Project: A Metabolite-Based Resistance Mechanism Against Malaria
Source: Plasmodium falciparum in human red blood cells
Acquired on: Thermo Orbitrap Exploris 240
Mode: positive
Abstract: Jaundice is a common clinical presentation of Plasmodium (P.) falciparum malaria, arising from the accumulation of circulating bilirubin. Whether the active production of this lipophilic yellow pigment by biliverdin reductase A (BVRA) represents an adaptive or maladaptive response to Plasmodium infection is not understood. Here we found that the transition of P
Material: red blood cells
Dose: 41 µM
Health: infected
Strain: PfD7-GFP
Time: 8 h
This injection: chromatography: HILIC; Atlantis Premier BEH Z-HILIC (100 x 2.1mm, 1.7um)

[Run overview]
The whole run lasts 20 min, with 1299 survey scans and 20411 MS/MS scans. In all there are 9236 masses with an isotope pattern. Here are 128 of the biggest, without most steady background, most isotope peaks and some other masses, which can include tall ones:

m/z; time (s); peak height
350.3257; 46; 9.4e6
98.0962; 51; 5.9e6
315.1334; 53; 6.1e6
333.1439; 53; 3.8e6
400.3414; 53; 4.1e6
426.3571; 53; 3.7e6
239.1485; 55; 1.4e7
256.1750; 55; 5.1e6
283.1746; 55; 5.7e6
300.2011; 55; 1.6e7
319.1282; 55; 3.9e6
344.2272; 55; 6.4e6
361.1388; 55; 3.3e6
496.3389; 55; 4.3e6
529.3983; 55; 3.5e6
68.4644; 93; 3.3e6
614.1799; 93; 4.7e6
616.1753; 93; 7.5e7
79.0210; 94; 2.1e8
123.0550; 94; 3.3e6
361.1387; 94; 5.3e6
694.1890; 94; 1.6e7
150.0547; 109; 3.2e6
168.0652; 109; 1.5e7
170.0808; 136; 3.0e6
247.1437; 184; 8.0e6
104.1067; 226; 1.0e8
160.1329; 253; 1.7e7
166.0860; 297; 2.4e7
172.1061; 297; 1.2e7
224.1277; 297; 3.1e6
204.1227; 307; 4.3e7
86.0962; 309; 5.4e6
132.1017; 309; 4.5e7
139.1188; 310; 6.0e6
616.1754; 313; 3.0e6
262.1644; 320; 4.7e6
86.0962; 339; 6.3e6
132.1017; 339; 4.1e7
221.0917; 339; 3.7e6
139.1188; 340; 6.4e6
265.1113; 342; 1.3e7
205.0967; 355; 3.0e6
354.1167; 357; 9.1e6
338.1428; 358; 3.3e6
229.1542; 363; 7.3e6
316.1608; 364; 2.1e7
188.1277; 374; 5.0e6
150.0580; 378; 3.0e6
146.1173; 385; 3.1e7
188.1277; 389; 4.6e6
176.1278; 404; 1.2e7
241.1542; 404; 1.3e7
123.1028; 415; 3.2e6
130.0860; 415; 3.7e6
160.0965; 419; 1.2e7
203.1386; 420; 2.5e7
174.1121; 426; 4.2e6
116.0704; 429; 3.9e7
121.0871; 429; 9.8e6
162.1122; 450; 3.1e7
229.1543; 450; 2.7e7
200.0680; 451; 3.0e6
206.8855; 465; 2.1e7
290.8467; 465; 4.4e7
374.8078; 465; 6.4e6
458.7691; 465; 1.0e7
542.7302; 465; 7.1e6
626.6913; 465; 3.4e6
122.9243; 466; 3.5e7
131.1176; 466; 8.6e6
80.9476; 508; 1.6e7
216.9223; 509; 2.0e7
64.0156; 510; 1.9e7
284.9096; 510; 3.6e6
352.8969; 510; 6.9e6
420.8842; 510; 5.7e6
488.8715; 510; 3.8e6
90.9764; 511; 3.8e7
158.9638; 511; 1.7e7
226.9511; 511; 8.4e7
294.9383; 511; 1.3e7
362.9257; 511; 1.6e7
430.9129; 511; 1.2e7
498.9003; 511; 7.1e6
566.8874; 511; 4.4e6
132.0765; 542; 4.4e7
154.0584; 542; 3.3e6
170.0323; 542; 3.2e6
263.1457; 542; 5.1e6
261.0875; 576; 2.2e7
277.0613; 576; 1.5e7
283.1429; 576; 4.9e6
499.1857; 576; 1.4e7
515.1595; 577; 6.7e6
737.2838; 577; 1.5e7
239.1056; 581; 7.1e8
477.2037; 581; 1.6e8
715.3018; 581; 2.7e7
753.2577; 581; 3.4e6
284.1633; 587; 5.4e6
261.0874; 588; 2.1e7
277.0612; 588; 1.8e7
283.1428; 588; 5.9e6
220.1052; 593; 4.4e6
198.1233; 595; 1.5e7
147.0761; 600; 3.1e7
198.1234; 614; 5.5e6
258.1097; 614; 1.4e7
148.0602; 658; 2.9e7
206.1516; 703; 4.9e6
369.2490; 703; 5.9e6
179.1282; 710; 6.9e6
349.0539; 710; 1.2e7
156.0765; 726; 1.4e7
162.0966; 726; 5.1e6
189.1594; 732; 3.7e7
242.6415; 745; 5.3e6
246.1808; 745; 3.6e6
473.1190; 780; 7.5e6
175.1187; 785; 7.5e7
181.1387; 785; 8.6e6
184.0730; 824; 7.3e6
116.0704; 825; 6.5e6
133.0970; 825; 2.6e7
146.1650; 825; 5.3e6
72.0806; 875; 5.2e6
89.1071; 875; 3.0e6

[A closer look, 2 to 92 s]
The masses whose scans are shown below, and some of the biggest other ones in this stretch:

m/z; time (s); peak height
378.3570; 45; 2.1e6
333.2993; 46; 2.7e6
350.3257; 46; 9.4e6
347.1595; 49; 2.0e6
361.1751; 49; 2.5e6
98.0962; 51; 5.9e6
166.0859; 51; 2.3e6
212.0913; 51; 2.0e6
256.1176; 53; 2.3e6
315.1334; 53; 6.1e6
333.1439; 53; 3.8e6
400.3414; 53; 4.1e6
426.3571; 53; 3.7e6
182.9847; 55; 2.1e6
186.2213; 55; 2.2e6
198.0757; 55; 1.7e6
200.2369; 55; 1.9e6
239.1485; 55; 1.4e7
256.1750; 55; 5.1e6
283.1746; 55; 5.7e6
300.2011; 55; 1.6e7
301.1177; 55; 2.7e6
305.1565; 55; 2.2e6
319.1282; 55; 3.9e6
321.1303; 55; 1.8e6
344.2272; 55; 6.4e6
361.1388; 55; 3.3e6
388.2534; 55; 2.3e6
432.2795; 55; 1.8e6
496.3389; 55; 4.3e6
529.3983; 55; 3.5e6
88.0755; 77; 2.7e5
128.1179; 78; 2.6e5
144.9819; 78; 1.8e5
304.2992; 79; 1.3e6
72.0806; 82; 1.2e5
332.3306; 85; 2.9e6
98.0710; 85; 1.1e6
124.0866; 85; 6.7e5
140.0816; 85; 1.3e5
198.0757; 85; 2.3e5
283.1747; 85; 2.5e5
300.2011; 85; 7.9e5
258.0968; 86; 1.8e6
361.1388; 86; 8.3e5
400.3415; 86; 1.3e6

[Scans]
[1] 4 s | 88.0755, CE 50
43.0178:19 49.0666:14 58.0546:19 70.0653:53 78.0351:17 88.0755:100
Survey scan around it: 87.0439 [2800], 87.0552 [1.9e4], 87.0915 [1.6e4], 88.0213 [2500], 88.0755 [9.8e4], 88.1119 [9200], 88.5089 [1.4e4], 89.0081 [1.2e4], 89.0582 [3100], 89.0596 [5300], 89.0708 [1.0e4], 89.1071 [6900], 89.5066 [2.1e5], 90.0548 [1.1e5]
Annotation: Likely formula C4H9NO ([M+H]+, ion C4H10NO+).
Ranked candidates for C4H9NO [M+H]+: 2-(1-Aziridinyl)ethanol, OCCN1CC1, p=0.32; (1-methylaziridin-2-yl)methanol, CN1CC1CO, p=0.05; 3-aminobut-3-en-2-ol, C=C(N)C(C)O, p=0.05; other, p=0.58
Peaks: 43.0178: C2H3O+ loss of C2H7N; 70.0653: C4H8N+ loss of H2O; 88.0755: precursor

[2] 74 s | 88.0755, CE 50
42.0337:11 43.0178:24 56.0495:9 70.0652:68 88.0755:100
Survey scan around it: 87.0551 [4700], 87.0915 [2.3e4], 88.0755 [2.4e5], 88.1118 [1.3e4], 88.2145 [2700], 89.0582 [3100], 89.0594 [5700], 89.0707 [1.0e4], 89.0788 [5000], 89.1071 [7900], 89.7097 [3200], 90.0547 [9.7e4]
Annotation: Likely formula C4H9NO ([M+H]+, ion C4H10NO+).
Ranked candidates for C4H9NO [M+H]+: Dimethylacetamide, CC(=O)N(C)C, p=0.07; N-ethylacetamide, CCNC(C)=O, p=0.06; 2-(1-Aziridinyl)ethanol, OCCN1CC1, p=0.04; other, p=0.83
Peaks: 42.0337: C2H4N+ loss of C2H6O; 43.0178: C2H3O+ loss of C2H7N; 56.0495: C3H6N+ loss of CH4O; 70.0652: C4H8N+ loss of H2O; 88.0755: precursor

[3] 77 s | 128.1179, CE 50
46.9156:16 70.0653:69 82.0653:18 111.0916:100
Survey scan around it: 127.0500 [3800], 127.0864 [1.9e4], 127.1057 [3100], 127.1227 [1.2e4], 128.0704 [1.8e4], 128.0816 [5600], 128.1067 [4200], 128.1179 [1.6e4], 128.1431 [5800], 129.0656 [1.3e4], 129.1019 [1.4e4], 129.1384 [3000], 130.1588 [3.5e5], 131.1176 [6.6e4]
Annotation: Ion formula C6H14N3+; adduct and structure open.
Peaks: 70.0653: C4H8N+ loss of C2H6N2; 82.0653: C5H8N+ loss of CH6N2; 111.0916: C6H11N2+ loss of NH3

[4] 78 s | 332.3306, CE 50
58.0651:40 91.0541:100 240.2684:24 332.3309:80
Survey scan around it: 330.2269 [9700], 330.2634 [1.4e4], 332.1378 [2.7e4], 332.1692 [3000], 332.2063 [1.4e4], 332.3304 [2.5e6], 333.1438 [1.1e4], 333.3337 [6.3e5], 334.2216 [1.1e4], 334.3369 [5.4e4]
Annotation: [M]+ of C23H42N: Benzyl-dimethyl-tetradecylammonium, CCCCCCCCCCCCCC[N+](C)(C)Cc1ccccc1, or an isomer much like it. Class: Benzene and substituted derivatives.
Peaks: 58.0651: C3H8N+; 91.0541: C7H7+; 240.2684: C16H34N+ loss of C7H8; 332.3309: precursor

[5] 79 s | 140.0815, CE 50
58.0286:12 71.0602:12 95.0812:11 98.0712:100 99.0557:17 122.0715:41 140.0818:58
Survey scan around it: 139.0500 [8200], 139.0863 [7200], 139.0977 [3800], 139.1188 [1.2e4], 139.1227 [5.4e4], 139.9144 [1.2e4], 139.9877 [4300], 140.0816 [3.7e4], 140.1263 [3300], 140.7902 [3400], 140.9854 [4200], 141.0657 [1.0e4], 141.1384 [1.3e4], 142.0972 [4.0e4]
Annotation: Likely formula C6H9N3O ([M+H]+, ion C6H10N3O+).
Ranked candidates for C6H9N3O [M+H]+: N-(1-methylpyrazol-4-yl)acetamide, CC(=O)Nc1cnn(C)c1, p=0.07; N-(2-methyl-1H-imidazol-5-yl)acetamide, CC(=O)Nc1cnc(C)[nH]1, p=0.06; other, p=0.87
Peaks: 58.0286: C2H4NO+ loss of C4H6N2; 71.0602: C3H7N2+ loss of C3H3NO; 98.0712: C4H8N3+ loss of C2H2O; 99.0557: C4H7N2O+ loss of C2H3N; 122.0715: C6H8N3+ loss of H2O; 140.0818: precursor

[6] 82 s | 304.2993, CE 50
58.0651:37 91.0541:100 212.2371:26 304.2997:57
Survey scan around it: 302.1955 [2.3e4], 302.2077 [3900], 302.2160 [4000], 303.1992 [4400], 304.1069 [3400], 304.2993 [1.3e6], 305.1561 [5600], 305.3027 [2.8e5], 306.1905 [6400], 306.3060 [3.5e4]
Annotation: [M]+ of C21H38N: Benzododecinium, CCCCCCCCCCCC[N+](C)(C)Cc1ccccc1, or an isomer much like it. Class: Benzene and substituted derivatives.
Peaks: 58.0651: C3H8N+; 91.0541: C7H7+; 212.2371: C14H30N+ loss of C7H8; 304.2997: precursor

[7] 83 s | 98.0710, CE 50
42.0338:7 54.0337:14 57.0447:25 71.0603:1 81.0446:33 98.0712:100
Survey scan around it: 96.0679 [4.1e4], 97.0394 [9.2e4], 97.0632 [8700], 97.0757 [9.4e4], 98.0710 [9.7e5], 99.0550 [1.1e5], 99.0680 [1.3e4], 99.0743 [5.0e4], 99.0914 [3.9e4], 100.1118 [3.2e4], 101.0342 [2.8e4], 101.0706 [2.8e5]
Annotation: Ion formula C4H8N3+; adduct and structure open.
Peaks: 42.0338: C2H4N+ loss of C2H4N2; 54.0337: C3H4N+ loss of CH4N2; 57.0447: C2H5N2+ loss of C2H3N; 71.0603: C3H7N2+ loss of HCN; 81.0446: C4H5N2+ loss of NH3; 98.0712: precursor

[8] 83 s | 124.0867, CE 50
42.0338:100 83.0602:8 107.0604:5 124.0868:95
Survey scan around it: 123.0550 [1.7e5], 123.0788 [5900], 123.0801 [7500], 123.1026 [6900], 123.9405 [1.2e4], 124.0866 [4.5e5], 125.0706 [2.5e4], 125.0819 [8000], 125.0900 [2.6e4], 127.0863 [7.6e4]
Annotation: Ion formula C6H10N3+; adduct and structure open.
Peaks: 42.0338: C2H4N+ loss of C4H6N2; 83.0602: C4H7N2+ loss of C2H3N; 107.0604: C6H7N2+ loss of NH3; 124.0868: precursor

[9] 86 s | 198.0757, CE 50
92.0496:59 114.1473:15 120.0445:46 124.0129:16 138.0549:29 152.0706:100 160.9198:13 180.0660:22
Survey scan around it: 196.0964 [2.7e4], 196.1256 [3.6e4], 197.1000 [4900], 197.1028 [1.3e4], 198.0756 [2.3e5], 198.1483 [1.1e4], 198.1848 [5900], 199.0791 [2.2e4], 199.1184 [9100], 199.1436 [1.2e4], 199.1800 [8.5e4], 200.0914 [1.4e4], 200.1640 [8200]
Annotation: Likely formula C9H11NO4 ([M+H]+, ion C9H12NO4+).
Peaks: 92.0496: C6H6N+ loss of C3H6O4; 120.0445: C7H6NO+ loss of C2H6O3; 138.0549: C7H8NO2+ loss of C2H4O2; 152.0706: C8H10NO2+ loss of CH2O2; 180.0660: C9H10NO3+ loss of H2O

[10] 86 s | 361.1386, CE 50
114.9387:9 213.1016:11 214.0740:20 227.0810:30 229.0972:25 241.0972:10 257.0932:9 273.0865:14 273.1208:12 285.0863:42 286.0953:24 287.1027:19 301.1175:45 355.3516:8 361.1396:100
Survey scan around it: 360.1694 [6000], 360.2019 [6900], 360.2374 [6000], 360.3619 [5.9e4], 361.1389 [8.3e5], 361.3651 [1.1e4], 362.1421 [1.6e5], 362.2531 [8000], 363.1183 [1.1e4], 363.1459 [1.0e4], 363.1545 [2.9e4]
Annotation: Ion formula C18H21N2O6+; adduct and structure open.
Peaks: 213.1016: C13H13N2O+ loss of C5H8O5; 214.0740: C12H10N2O2+•; 227.0810: C13H11N2O2+ loss of C5H10O4; 229.0972: C13H13N2O2+ loss of C5H8O4; 241.0972: C14H13N2O2+ loss of C4H8O4; 273.0865: C14H13N2O4+ loss of C4H8O2; 285.0863: C15H13N2O4+ loss of C3H8O2; 286.0953: C15H14N2O4+•; 287.1027: C15H15N2O4+ loss of C3H6O2; 301.1175: C16H17N2O4+ loss of C2H4O2; 361.1396: precursor

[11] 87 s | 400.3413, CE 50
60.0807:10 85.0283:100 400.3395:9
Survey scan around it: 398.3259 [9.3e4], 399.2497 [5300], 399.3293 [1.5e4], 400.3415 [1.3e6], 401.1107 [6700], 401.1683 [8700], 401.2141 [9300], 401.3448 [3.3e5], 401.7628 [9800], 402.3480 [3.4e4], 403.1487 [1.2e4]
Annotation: Ion formula C23H46NO4+; adduct and structure open. Class: Fatty Acyls.
Peaks: 60.0807: C3H10N+; 85.0283: C4H5O2+; 400.3395: precursor

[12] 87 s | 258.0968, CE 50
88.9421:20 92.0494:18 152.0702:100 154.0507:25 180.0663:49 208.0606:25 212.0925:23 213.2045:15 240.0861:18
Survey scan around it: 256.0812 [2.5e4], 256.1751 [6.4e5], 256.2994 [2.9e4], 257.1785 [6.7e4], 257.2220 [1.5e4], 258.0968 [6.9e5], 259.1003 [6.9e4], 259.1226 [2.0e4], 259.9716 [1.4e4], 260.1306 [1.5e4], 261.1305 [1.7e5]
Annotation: Likely formula C11H15NO6 ([M+H]+, ion C11H16NO6+). Class: Carboxylic acids and derivatives.
Ranked candidates for C11H15NO6 [M+H]+: COC(=O)CCC(C#N)(CCC(=O)O)C(=O)OC (in silico), p=0.09; COC(=O)C(CC(=O)O)C1N=CCCC1C(=O)O, p=0.05; COC(=O)C1C(C(=O)O)C2CCC1N2C(=O)OC, p=0.03; other, p=0.83
Peaks: 92.0494: C6H6N+ loss of C5H10O6; 152.0702: C8H10NO2+ loss of C3H6O4; 180.0663: C9H10NO3+ loss of C2H6O3; 208.0606: C10H10NO4+; 212.0925: C10H14NO4+ loss of CH2O2; 240.0861: C11H14NO5+ loss of H2O

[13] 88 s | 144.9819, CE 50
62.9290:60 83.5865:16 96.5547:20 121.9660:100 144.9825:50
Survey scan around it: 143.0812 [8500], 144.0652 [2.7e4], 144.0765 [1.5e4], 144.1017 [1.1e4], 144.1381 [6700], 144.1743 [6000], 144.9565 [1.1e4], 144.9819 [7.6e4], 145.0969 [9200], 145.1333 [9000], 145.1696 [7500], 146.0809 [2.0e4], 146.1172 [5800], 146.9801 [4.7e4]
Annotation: Likely inorganic or metal-containing ion.

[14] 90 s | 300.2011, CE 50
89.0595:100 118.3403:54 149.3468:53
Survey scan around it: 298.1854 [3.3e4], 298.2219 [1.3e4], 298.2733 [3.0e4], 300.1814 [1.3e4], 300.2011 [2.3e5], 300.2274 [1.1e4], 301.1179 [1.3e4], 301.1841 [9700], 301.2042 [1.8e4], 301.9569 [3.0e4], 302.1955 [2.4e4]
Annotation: Ion formula C12H30NO7+; adduct and structure open. A better scan would help confirm this. Some main peaks are unassigned, so the spectrum may be mixed.

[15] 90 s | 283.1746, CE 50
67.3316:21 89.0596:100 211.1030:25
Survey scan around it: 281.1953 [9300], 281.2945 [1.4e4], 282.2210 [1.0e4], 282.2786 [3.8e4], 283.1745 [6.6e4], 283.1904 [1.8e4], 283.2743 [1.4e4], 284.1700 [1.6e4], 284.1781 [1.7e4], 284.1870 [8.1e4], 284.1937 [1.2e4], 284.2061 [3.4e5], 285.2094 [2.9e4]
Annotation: Likely formula C12H26O7 ([M+H]+, ion C12H27O7+). A better scan would help confirm this.
Ranked candidates for C12H26O7 [M+H]+: Hexaethylene glycol, OCCOCCOCCOCCOCCOCCO, p=0.39; COC(COCCOCCOCC(OC)OC)OC, p=0.03; other, p=0.58
Peaks: 89.0596: C4H9O2+ loss of C8H18O5

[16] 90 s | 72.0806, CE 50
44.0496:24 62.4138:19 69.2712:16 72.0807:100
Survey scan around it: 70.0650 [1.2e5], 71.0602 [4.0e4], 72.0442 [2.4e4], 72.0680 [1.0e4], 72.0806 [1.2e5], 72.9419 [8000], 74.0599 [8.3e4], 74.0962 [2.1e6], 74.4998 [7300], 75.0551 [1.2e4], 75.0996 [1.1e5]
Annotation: Ion formula C4H10N+; adduct and structure open. A better scan would help confirm this.

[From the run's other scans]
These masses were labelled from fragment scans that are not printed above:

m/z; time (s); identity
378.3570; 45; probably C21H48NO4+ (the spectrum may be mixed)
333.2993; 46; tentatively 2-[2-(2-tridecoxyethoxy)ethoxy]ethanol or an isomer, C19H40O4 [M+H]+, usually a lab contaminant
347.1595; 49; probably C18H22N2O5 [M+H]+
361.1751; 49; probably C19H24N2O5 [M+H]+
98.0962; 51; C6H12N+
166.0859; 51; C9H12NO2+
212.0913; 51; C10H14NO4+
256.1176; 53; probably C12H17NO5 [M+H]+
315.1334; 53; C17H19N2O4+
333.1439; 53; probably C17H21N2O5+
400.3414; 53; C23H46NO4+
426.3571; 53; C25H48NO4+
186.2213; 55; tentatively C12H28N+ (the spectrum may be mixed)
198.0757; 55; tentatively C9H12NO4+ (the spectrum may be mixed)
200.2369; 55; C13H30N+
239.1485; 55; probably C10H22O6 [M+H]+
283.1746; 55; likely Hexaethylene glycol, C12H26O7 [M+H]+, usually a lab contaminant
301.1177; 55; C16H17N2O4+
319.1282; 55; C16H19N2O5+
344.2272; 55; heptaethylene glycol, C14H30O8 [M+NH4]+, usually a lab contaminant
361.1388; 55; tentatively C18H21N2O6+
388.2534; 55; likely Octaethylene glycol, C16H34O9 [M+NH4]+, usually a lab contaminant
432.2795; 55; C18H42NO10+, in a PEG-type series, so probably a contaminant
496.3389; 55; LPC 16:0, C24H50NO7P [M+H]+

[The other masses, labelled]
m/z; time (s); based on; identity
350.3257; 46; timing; probably [M+NH4]+ of the molecule that gives 333.2993 (tentatively 2-[2-(2-tridecoxyethoxy)ethoxy]ethanol or an isomer), usually a lab contaminant
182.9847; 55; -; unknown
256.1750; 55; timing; probably [M+NH4]+ of the molecule that gives 239.1485 (C10H22O6)
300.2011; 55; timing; probably [M+NH4]+ of the molecule that gives 283.1746 (likely Hexaethylene glycol), usually a lab contaminant
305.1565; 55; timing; probably [M+Na]+ of the molecule that gives 283.1746 (likely Hexaethylene glycol), usually a lab contaminant
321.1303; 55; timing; probably [M+K]+ of the molecule that gives 283.1746 (likely Hexaethylene glycol), usually a lab contaminant
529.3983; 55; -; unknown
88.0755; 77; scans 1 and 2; probably C4H9NO [M+H]+
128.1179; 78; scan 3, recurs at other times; C6H14N3+ (perhaps background, or a peak's tail)
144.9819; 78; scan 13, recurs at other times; probably an inorganic or metal-containing ion (perhaps background, or a peak's tail)
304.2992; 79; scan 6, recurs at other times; Benzododecinium or an isomer, C21H38N [M]+, usually a lab contaminant (perhaps background, or a peak's tail)
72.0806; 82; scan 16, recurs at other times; probably C4H10N+ (perhaps background, or a peak's tail)
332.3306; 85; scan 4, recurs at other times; Benzyl-dimethyl-tetradecylammonium or an isomer, C23H42N [M]+, usually a lab contaminant (perhaps background, or a peak's tail)
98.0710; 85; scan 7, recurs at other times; C4H8N3+ (perhaps background, or a peak's tail)
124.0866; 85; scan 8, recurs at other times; C6H10N3+ (perhaps background, or a peak's tail)
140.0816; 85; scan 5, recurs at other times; probably C6H9N3O [M+H]+ (perhaps background, or a peak's tail)
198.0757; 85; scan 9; probably C9H11NO4 [M+H]+
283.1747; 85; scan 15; probably C12H26O7 [M+H]+
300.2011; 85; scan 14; probably C12H30NO7+ (the spectrum may be mixed), in a PEG-type series, so probably a contaminant
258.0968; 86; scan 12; probably C11H15NO6 [M+H]+
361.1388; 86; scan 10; C18H21N2O6+
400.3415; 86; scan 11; C23H46NO4+

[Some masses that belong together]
- At 46 s, 2 masses probably come from one molecule, tentatively 2-[2-(2-tridecoxyethoxy)ethoxy]ethanol or an isomer (C19H40O4), usually a lab contaminant: 333.2993 [M+H]+ and 350.3257 [M+NH4]+.
- At 55 s, 4 masses probably come from one molecule, likely Hexaethylene glycol (C12H26O7), usually a lab contaminant: 283.1746 [M+H]+, 305.1565 [M+Na]+, 300.2011 [M+NH4]+ and 321.1303 [M+K]+.
- At 55 s, 2 masses probably come from one molecule, C10H22O6: 239.1485 [M+H]+ and 256.1750 [M+NH4]+.